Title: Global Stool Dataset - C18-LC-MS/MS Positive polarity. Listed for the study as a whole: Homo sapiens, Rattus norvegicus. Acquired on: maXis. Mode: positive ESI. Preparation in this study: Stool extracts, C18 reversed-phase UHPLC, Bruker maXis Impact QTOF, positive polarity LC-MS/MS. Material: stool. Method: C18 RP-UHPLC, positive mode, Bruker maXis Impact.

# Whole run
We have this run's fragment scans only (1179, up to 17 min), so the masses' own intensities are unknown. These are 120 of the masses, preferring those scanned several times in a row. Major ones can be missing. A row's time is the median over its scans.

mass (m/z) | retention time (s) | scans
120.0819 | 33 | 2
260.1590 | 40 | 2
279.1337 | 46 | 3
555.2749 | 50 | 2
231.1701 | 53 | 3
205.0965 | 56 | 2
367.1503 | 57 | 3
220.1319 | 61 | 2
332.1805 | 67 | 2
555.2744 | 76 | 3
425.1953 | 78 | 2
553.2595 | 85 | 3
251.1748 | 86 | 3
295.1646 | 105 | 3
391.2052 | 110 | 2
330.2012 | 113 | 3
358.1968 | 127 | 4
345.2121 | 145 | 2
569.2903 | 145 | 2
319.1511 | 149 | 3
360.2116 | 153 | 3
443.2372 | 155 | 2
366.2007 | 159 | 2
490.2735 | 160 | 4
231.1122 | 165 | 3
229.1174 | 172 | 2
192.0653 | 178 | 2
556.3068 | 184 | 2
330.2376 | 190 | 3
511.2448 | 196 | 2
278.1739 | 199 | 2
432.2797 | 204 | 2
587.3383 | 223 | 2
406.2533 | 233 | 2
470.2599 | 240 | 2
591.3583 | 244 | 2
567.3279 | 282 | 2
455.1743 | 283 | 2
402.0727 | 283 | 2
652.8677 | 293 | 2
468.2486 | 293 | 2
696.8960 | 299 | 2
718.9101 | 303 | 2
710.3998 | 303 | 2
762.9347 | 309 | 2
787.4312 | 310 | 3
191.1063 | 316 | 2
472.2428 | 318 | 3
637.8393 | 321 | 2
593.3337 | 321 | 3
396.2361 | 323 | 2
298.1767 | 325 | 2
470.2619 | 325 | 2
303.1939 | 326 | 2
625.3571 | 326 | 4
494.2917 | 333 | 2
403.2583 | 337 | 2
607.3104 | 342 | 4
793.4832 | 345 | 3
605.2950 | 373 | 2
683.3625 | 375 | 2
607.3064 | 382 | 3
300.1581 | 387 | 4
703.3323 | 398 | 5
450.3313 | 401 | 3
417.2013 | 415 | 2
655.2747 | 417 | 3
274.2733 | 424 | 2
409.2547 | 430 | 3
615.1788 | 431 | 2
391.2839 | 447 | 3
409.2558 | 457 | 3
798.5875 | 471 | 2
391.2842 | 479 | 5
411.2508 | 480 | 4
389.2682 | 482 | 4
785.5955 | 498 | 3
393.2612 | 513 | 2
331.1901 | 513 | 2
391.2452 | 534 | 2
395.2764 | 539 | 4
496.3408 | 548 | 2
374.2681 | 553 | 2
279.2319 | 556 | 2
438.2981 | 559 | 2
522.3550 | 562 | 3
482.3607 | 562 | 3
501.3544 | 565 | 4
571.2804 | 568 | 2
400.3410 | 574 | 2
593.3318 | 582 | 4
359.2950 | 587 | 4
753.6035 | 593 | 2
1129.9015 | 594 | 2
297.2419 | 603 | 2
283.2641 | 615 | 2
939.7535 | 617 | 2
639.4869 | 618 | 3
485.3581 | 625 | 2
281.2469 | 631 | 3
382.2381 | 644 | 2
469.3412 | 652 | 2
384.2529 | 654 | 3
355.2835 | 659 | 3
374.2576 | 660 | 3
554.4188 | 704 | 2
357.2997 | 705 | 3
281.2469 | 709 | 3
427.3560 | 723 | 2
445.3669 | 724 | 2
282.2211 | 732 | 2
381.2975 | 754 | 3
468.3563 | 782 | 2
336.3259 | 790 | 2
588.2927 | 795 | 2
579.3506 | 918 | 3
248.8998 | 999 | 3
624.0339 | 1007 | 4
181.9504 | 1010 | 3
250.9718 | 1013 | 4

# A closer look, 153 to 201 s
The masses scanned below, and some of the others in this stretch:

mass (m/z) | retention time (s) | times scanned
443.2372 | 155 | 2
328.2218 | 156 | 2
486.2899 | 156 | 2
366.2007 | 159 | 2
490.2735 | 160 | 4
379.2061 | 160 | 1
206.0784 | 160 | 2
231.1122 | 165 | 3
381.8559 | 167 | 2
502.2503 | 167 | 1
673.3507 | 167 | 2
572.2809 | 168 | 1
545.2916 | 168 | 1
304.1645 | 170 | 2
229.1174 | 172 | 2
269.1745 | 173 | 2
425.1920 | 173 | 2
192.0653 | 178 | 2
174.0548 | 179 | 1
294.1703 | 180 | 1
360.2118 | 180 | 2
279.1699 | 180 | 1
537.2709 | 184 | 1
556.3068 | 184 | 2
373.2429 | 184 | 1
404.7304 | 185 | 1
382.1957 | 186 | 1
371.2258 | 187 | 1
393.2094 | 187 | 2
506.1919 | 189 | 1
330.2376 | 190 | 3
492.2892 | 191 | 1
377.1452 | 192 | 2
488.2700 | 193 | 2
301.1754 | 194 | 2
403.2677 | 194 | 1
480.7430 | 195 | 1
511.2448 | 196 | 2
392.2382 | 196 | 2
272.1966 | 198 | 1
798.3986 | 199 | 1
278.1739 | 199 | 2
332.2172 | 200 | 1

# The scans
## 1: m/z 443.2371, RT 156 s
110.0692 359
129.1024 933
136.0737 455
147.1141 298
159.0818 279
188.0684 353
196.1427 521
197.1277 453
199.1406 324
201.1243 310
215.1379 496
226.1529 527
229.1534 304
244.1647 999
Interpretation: Low-mass fragments fit 129.1024 C6H13N2O+.

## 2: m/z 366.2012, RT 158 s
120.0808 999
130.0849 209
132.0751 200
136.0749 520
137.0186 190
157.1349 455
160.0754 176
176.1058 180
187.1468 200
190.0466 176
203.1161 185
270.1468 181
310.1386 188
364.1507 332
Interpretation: Tentative composition C18H28N3O5+. This scan alone may not settle the call.
Ranked candidates for C18H27N3O5 [M+H]+:
Phe-Leu-Ser, CC(C)CC(NC(=O)C(N)Cc1ccccc1)C(=O)NC(CO)C(=O)O (13%)
Phe-Ile-Ser, CCC(C)C(NC(=O)C(N)Cc1ccccc1)C(=O)NC(CO)C(=O)O (10%)
Phe-Ser-Leu, CC(C)CC(NC(=O)C(CO)NC(=O)C(N)Cc1ccccc1)C(=O)O (3%)
Phe-Ser-Ile, CCC(C)C(NC(=O)C(CO)NC(=O)C(N)Cc1ccccc1)C(=O)O (3%)
other (71%)
Assigned peaks:
310.1386 C14H20N3O5+
270.1468 C17H20NO2+
203.1161 C12H15N2O+
190.0466 C5H8N3O5+
187.1468 C14H19+
176.1058 C11H14NO+
160.0754 C10H10NO+
137.0186 C2H5N2O5+
136.0749 C8H10NO+
130.0849 C6H12NO2+
120.0808 C8H10N+

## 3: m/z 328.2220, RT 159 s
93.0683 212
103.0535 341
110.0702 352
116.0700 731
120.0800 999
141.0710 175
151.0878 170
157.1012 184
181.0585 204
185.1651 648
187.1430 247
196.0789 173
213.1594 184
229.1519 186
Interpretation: Tentative composition C16H30N3O4+. This scan alone may not settle the call.
Assigned peaks:
213.1594 C11H21N2O2+
187.1430 C9H19N2O2+
185.1651 C10H21N2O+
157.1012 C12H13+
120.0800 C8H10N+
116.0700 C5H10NO2+
110.0702 C5H8N3+
103.0535 C8H7+

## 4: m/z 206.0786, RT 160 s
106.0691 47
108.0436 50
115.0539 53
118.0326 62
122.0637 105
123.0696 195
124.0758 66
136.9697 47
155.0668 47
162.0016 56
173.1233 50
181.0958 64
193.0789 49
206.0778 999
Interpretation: Not annotated.

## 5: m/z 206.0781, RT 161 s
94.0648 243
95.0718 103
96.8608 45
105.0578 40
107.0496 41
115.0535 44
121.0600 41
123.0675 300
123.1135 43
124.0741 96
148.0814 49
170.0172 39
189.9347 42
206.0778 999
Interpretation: Low-mass fragments fit 107.0496 C7H7O+, 94.0648 C6H8N+.

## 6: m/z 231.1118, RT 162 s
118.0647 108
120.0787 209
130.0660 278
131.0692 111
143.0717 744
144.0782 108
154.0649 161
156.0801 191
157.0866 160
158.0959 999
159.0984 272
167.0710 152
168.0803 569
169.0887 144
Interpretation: Level 3: C13H14N2O2 | [M+H]+ | Tetrahydroharman-3-carboxylic acid or isomer | CC1NC(C(=O)O)Cc2c1[nH]c1ccccc21. Belongs to Alkaloids and derivatives / Harmala alkaloids.
Assigned peaks:
169.0887 C12H11N+•
168.0803 C12H10N+
158.0959 C11H12N+
156.0801 C11H10N+
154.0649 C11H8N+
143.0717 C10H9N+•
118.0647 C8H8N+

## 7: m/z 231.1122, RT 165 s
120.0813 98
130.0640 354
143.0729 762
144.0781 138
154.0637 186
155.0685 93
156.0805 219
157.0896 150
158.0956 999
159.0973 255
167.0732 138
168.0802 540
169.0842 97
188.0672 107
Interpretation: Level 3: C13H14N2O2 | [M+H]+ | Tetrahydroharman-3-carboxylic acid or isomer | CC1NC(C(=O)O)Cc2c1[nH]c1ccccc21. Belongs to Harmala alkaloids.
Assigned peaks:
168.0802 C12H10N+
167.0732 C12H9N+•
158.0956 C11H12N+
156.0805 C11H10N+
154.0637 C11H8N+
143.0729 C10H9N+•
130.0640 C9H8N+

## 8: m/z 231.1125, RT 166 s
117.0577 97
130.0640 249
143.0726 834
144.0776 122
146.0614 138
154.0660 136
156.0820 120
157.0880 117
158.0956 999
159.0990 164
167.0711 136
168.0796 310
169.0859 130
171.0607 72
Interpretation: Likely Tetrahydroharman-3-carboxylic acid, CC1NC(C(=O)O)Cc2c1[nH]c1ccccc21 (C13H14N2O2, [M+H]+). This scan alone may not settle the call.
Ranked candidates for C13H14N2O2 [M+H]+:
Tetrahydroharman-3-carboxylic acid, CC1NC(C(=O)O)Cc2c1[nH]c1ccccc21 (70%)
CC1NCC(C(=O)O)c2c1[nH]c1ccccc21 (6%)
other (24%)
Assigned peaks:
168.0796 C12H10N+
158.0956 C11H12N+
157.0880 C11H11N+•
143.0726 C10H9N+•
130.0640 C9H8N+ indolylmethyl (quinolinium)

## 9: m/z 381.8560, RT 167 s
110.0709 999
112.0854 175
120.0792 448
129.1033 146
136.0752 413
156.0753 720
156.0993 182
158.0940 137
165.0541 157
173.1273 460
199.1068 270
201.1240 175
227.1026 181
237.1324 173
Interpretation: Unassigned.

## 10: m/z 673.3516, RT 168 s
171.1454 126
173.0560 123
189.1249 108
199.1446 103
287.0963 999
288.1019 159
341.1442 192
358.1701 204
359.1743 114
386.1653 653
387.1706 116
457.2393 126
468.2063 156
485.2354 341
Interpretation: Tentative composition C28H49N8O11+.
Ranked candidates for C28H48N8O11 [M+H]+:
CC(NC(=O)C(NC(=O)C(NC(=O)C(NC(=O)C(CC(N)=O)NC(=O)CNC(=O)C(N)CC(=O)O)C(C)C)C(C)C)C(C)C)C(=O)O (in silico) (15%)
other (85%)
Assigned peaks:
199.1446 C10H19N2O2+
189.1249 C11H15N3+•

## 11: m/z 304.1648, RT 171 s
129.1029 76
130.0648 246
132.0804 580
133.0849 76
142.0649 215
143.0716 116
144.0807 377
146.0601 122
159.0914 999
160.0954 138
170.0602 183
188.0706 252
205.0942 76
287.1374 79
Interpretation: Likely tryptophylvaline, CC(C)C(NC(=O)C(N)Cc1c[nH]c2ccccc12)C(=O)O or a close isomer (C16H21N3O3, [M+H]+). Likely class: Carboxylic acids and derivatives.
Assigned peaks:
287.1374 C16H19N2O3+
188.0706 C11H10NO2+
170.0602 C11H8NO+
159.0914 C10H11N2+
146.0601 C9H8NO+
144.0807 C10H10N+
143.0716 C10H9N+•
142.0649 C10H8N+
132.0804 C9H10N+
130.0648 C9H8N+
129.1029 C6H13N2O+

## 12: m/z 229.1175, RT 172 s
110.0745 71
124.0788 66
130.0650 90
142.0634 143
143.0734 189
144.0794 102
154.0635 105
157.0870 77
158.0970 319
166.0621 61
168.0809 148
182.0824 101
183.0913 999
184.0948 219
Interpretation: Unknown.

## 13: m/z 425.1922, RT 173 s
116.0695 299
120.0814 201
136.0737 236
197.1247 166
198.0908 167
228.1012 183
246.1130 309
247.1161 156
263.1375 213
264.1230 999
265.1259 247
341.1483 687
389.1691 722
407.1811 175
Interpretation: Likely formula C20H28N2O8 ([M+H]+, ion C20H29N2O8+). Likely class: Carboxylic acids and derivatives.
Ranked candidates for C20H28N2O8 [M+H]+:
O=C(CNC(Cc1ccccc1)C(=O)N1CCCC1C(=O)O)C(O)C(O)C(O)CO (in silico) (19%)
O=C(O)C1CCCN1C(=O)C(Cc1ccccc1)NCC1(O)OC(CO)C(O)C1O (in silico) (4%)
other (77%)
Assigned peaks:
407.1811 C20H27N2O7+
389.1691 C20H25N2O6+
341.1483 C19H21N2O4+
264.1230 C14H18NO4+
263.1375 C14H19N2O3+
247.1161 C11H19O6+
246.1130 C14H16NO3+
228.1012 C14H14NO2+
198.0908 C13H12NO+
120.0814 C8H10N+
116.0695 C5H10NO2+

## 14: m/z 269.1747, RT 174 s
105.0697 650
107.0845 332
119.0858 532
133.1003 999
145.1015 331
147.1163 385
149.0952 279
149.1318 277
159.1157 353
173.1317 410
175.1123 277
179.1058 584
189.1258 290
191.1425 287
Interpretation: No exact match. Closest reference: artemisinin, CC1CCC2C(C)C(=O)OC3OC4(C)CCC1C32OO4 ([M+H]+ 283.1540), shifted by -13.9793 (+H2 -O). (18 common, 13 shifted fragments) Ion C15H25O4+, neutral C15H24O4. Treat the relationship as a lead only.
Assigned peaks:
191.1425 C13H19O+
179.1058 C11H15O2+
175.1123 C12H15O+
173.1317 C13H17+
159.1157 C12H15+
149.1318 C11H17+
149.0952 C10H13O+
147.1163 C11H15+
145.1015 C11H13+
133.1003 C10H13+
119.0858 C9H11+
107.0845 C8H11+
105.0697 C8H9+

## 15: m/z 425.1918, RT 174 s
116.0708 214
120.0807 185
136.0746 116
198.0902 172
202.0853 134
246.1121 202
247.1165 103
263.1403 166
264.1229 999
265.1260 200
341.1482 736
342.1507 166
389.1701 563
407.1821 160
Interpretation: Likely formula C20H28N2O8 ([M+H]+, ion C20H29N2O8+). Likely class: Carboxylic acids and derivatives.
Ranked candidates for C20H28N2O8 [M+H]+:
O=C(CNC(Cc1ccccc1)C(=O)N1CCCC1C(=O)O)C(O)C(O)C(O)CO (in silico) (19%)
O=C(O)C1CCCN1C(=O)C(Cc1ccccc1)NCC1(O)OC(CO)C(O)C1O (in silico) (4%)
other (77%)
Assigned peaks:
407.1821 C20H27N2O7+
389.1701 C20H25N2O6+
341.1482 C19H21N2O4+
264.1229 C14H18NO4+
247.1165 C11H19O6+
246.1121 C14H16NO3+
202.0853 C12H12NO2+
198.0902 C13H12NO+
136.0746 C8H10NO+
120.0807 C8H10N+
116.0708 C5H10NO2+

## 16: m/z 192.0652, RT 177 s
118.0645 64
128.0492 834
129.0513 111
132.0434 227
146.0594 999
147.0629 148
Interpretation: Level 2: (2-oxo-2,3-dihydro-1H-indol-3-yl)acetic acid | C10H9NO3 | [M+H]+ | O=C(O)CC1C(O)=Nc2ccccc21 Stereochemistry is not determined. Belongs to Organoheterocyclic compounds > Indoles and derivatives.
Assigned peaks:
146.0594 C9H8NO+
132.0434 C8H6NO+ (*C1C(O)=Nc2ccccc21)
128.0492 C9H6N+
118.0645 C8H8N+

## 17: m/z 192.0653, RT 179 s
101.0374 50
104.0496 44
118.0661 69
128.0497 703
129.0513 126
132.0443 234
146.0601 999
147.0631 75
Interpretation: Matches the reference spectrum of (2-oxo-2,3-dihydro-1H-indol-3-yl)acetic acid. Formula C10H9NO3, ion [M+H]+, structure O=C(O)CC1C(O)=Nc2ccccc21. Could also be 2-oxo-1,2,3,4-tetrahydroquinoline-4-carboxylic acid (O=C1CC(C(=O)O)c2ccccc2N1). (Organoheterocyclic compounds / Indoles and derivatives).
Assigned peaks:
146.0601 C9H8NO+
132.0443 C8H6NO+
128.0497 C9H6N+
104.0496 C7H6N+
101.0374 C8H5+

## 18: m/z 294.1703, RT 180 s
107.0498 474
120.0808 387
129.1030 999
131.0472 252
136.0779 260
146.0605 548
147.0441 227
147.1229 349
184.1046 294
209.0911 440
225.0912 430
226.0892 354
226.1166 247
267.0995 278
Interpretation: Low-mass fragments fit 147.1229 C5H15N4O+, 120.0808 C8H10N+, 107.0498 C7H7O+.

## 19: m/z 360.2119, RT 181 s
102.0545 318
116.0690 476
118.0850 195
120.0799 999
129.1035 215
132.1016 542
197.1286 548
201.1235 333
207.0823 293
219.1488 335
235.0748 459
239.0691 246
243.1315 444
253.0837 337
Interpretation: Tentative composition C16H30N3O6+. This scan alone may not settle the call.
Assigned peaks:
219.1488 C13H19N2O+
201.1235 C9H17N2O3+
197.1286 C10H17N2O2+
132.1016 C6H14NO2+
120.0799 C8H10N+
118.0850 C5H12NO2+
102.0545 C4H8NO2+

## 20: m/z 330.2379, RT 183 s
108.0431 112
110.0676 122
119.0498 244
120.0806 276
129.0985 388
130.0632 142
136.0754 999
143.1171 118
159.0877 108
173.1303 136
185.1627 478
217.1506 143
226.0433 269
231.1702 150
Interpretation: Tentative composition C16H32N3O4+. This scan alone may not settle the call.

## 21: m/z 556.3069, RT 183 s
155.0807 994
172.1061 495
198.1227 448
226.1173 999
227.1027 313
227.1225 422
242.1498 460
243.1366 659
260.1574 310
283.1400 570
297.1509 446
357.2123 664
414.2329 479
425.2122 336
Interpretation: Not annotated.

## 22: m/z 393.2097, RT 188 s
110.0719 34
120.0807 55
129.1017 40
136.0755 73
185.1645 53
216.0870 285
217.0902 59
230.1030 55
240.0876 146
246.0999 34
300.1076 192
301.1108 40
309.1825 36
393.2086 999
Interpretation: Low-mass fragments fit 120.0807 C8H10N+.

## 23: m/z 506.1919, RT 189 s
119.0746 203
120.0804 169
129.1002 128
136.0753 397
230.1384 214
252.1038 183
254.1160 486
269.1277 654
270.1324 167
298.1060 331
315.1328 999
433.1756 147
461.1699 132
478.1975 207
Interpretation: Likely formula C27H27N3O7 ([M+H]+, ion C27H28N3O7+). Likely class: Carboxylic acids and derivatives.
Ranked candidates for C27H27N3O7 [M+H]+:
NC1Cc2ccc(O)c(c2)Oc2ccc(cc2)CC(C(=O)O)NC(=O)C(Cc2ccc(O)cc2)NC1=O (in silico) (14%)
NC1Cc2ccc(cc2)Oc2cc(ccc2O)CC(C(=O)O)N=C(O)C(Cc2ccc(O)cc2)N=C1O (in silico) (3%)
other (83%)
Assigned peaks:
478.1975 C26H28N3O6+
461.1699 C26H25N2O6+
433.1756 C25H25N2O5+
315.1328 C17H19N2O4+
298.1060 C17H16NO4+
269.1277 C16H17N2O2+
254.1160 C16H16NO2+
230.1384 C11H20NO4+
136.0753 C8H10NO+
120.0804 C8H10N+

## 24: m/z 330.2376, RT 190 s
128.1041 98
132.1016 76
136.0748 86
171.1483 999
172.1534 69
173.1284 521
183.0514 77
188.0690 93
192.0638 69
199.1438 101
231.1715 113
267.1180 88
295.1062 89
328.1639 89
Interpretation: Ion formula C16H32N3O4+; adduct and structure open.
Ranked candidates for C16H31N3O4 [M+H]+:
Val-Val-Ile, CCC(C)C(NC(=O)C(NC(=O)C(N)C(C)C)C(C)C)C(=O)O (23%)
COC(=O)C(NC(=O)C(NC(=O)C(N)C(C)C)C(C)C)C(C)C (3%)
other (74%)
Assigned peaks:
231.1715 C14H21N3+•
199.1438 C10H19N2O2+
173.1284 C8H17N2O2+
171.1483 C9H19N2O+
136.0748 C8H10NO+
132.1016 C6H14NO2+

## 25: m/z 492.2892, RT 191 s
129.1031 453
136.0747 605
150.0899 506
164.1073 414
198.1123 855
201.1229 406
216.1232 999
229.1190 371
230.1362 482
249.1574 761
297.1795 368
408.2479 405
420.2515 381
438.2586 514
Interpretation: Losses from the precursor: 3 H2O to 438.2586. Low-mass fragments fit 164.1073 C10H14NO+.

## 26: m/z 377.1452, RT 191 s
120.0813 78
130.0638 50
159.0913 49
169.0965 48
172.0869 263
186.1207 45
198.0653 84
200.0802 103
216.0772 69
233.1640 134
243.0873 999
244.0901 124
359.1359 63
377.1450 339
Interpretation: [M+H]+ of C17H20N4O6: Riboflavin, Cc1cc2nc3c(=O)[nH]c(=O)nc-3n(CC(O)C(O)C(O)CO)c2cc1C. Likely class: Pteridines and derivatives.
Ranked candidates for C17H20N4O6 [M+H]+:
Riboflavin, Cc1cc2nc3c(=O)[nH]c(=O)nc-3n(CC(O)C(O)C(O)CO)c2cc1C (90%)
other (10%)
Assigned peaks:
377.1450 C17H21N4O6+ precursor
359.1359 C17H19N4O5+
233.1640 C14H21N2O+
216.0772 C11H10N3O2+
200.0802 C11H10N3O+
198.0653 C11H8N3O+
172.0869 C10H10N3+
169.0965 C8H13N2O2+
159.0913 C10H11N2+
130.0638 C9H8N+
120.0813 C8H10N+

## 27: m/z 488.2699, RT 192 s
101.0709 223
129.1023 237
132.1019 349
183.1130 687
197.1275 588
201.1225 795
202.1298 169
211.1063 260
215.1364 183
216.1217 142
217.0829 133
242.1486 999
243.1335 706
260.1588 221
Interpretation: Likely formula C21H37N5O8 ([M+H]+, ion C21H38N5O8+).
Assigned peaks:
260.1588 C11H22N3O4+
243.1335 C11H19N2O4+
242.1486 C11H20N3O3+
217.0829 C11H11N3O2+•
216.1217 C10H18NO4+
211.1063 C10H15N2O3+
202.1298 C7H16N5O2+
201.1225 C9H17N2O3+
197.1275 C10H17N2O2+
183.1130 C9H15N2O2+
132.1019 C6H14NO2+
129.1023 C6H13N2O+
101.0709 C4H9N2O+

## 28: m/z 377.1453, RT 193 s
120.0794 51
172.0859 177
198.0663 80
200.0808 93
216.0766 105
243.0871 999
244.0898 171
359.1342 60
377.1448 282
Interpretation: [M+H]+ of C17H20N4O6: Riboflavin, Cc1cc2nc3c(=O)[nH]c(=O)nc-3n(CC(O)C(O)C(O)CO)c2cc1C. Likely class: Pteridines and derivatives.
Ranked candidates for C17H20N4O6 [M+H]+:
Riboflavin, Cc1cc2nc3c(=O)[nH]c(=O)nc-3n(CC(O)C(O)C(O)CO)c2cc1C (92%)
other (8%)
Assigned peaks:
377.1448 C17H21N4O6+ precursor
359.1342 C17H19N4O5+
216.0766 C11H10N3O2+
200.0808 C11H10N3O+
198.0663 C11H8N3O+
172.0859 C10H10N3+

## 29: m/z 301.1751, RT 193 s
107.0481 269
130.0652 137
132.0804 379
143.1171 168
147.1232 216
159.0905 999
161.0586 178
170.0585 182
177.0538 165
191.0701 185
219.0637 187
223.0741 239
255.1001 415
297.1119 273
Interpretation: Low-mass fragments fit 147.1232 C5H15N4O+, 130.0652 C9H8N+.

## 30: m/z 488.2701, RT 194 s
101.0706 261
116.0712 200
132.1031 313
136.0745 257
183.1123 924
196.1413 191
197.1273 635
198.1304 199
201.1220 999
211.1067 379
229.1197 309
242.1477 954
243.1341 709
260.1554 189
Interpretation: Likely formula C21H37N5O8 ([M+H]+, ion C21H38N5O8+).
Assigned peaks:
243.1341 C11H19N2O4+
242.1477 C11H20N3O3+
229.1197 C13H15N3O+•
211.1067 C10H15N2O3+
201.1220 C9H17N2O3+
197.1273 C10H17N2O2+
183.1123 C9H15N2O2+
136.0745 C8H10NO+
116.0712 C5H10NO2+
101.0706 C4H9N2O+

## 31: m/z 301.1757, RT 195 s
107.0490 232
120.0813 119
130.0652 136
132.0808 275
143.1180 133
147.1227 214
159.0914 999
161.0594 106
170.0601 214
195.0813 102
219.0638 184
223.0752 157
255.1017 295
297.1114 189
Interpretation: Low-mass fragments fit 147.1227 C5H15N4O+, 143.1180 C7H15N2O+, 120.0813 C8H10N+. Ranked ion formulas (unconfirmed): C14H25N2O5+ 0.15.

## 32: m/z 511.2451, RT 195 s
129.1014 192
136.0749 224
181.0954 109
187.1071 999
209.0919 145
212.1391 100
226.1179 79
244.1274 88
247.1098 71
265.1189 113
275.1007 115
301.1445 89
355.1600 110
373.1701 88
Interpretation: Unknown.

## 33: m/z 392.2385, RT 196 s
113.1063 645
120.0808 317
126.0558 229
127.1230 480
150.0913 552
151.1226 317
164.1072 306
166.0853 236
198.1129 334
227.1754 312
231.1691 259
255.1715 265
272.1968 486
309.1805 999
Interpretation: Low-mass fragments fit 164.1072 C10H14NO+, 151.1226 C9H15N2+, 150.0913 C9H12NO+, 127.1230 C7H15N2+, 120.0808 C8H10N+, 113.1063 C6H13N2+. Ranked ion formulas (unconfirmed): C17H34N3O7+ 0.17.

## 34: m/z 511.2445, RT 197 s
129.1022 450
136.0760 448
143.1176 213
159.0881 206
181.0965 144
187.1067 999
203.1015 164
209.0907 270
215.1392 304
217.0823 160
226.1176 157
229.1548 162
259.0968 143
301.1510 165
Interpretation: Low-mass fragments fit 136.0760 C8H10NO+, 129.1022 C6H13N2O+.

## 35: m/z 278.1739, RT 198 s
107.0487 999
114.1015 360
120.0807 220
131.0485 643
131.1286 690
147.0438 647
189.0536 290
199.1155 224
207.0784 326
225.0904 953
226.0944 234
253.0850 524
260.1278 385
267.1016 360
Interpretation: Low-mass fragments fit 131.1286 C5H15N4+, 120.0807 C8H10N+, 114.1015 C5H12N3+.

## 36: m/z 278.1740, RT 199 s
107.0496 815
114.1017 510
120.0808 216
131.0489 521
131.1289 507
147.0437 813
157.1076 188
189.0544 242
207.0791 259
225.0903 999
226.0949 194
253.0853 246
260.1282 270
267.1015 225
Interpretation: Low-mass fragments fit 157.1076 C6H13N4O+, 131.1289 C5H15N4+, 120.0808 C8H10N+, 114.1017 C5H12N3+, 107.0496 C7H7O+.

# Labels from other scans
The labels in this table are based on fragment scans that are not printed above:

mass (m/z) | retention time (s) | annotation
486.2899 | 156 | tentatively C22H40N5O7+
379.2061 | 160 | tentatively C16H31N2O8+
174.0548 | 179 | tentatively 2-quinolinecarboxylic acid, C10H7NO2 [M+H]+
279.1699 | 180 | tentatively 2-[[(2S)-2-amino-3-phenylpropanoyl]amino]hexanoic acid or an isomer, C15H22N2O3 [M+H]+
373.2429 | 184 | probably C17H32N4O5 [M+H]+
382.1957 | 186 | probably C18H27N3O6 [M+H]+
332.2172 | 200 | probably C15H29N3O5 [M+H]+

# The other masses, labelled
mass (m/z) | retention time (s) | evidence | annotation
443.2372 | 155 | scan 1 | not assigned
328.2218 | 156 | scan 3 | tentatively C16H30N3O4+
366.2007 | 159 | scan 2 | tentatively C18H28N3O5+
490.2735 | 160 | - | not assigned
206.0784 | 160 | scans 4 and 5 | not assigned
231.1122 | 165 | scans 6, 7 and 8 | likely Tetrahydroharman-3-carboxylic acid, C13H14N2O2 [M+H]+
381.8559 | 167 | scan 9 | not assigned
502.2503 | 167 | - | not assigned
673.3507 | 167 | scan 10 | tentatively C28H49N8O11+
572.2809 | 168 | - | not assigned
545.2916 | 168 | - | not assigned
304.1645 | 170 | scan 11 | likely tryptophylvaline or an isomer, C16H21N3O3 [M+H]+
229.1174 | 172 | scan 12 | not assigned
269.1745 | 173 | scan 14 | probably C15H24O4 [M+H]+
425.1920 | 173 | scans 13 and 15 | probably C20H28N2O8 [M+H]+
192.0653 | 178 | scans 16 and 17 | putatively (2-oxo-2,3-dihydro-1H-indol-3-yl)acetic acid, C10H9NO3 [M+H]+
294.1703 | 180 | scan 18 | not assigned
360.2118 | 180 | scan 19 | tentatively C16H30N3O6+
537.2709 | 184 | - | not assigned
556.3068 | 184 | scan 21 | not assigned
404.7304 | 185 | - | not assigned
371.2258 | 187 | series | probably an ethoxylated polymer, one of a series 44.026 Da apart in neutral mass
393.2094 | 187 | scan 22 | not assigned
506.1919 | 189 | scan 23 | probably C27H27N3O7 [M+H]+
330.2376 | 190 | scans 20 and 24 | tentatively C16H32N3O4+
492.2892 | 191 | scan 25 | not assigned
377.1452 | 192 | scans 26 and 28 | Riboflavin, C17H20N4O6 [M+H]+
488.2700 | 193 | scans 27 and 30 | probably C21H37N5O8 [M+H]+
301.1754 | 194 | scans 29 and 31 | not assigned
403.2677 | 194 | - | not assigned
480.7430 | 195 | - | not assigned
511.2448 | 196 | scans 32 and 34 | not assigned
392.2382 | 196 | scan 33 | not assigned
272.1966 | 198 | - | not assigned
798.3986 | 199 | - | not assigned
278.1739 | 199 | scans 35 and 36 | not assigned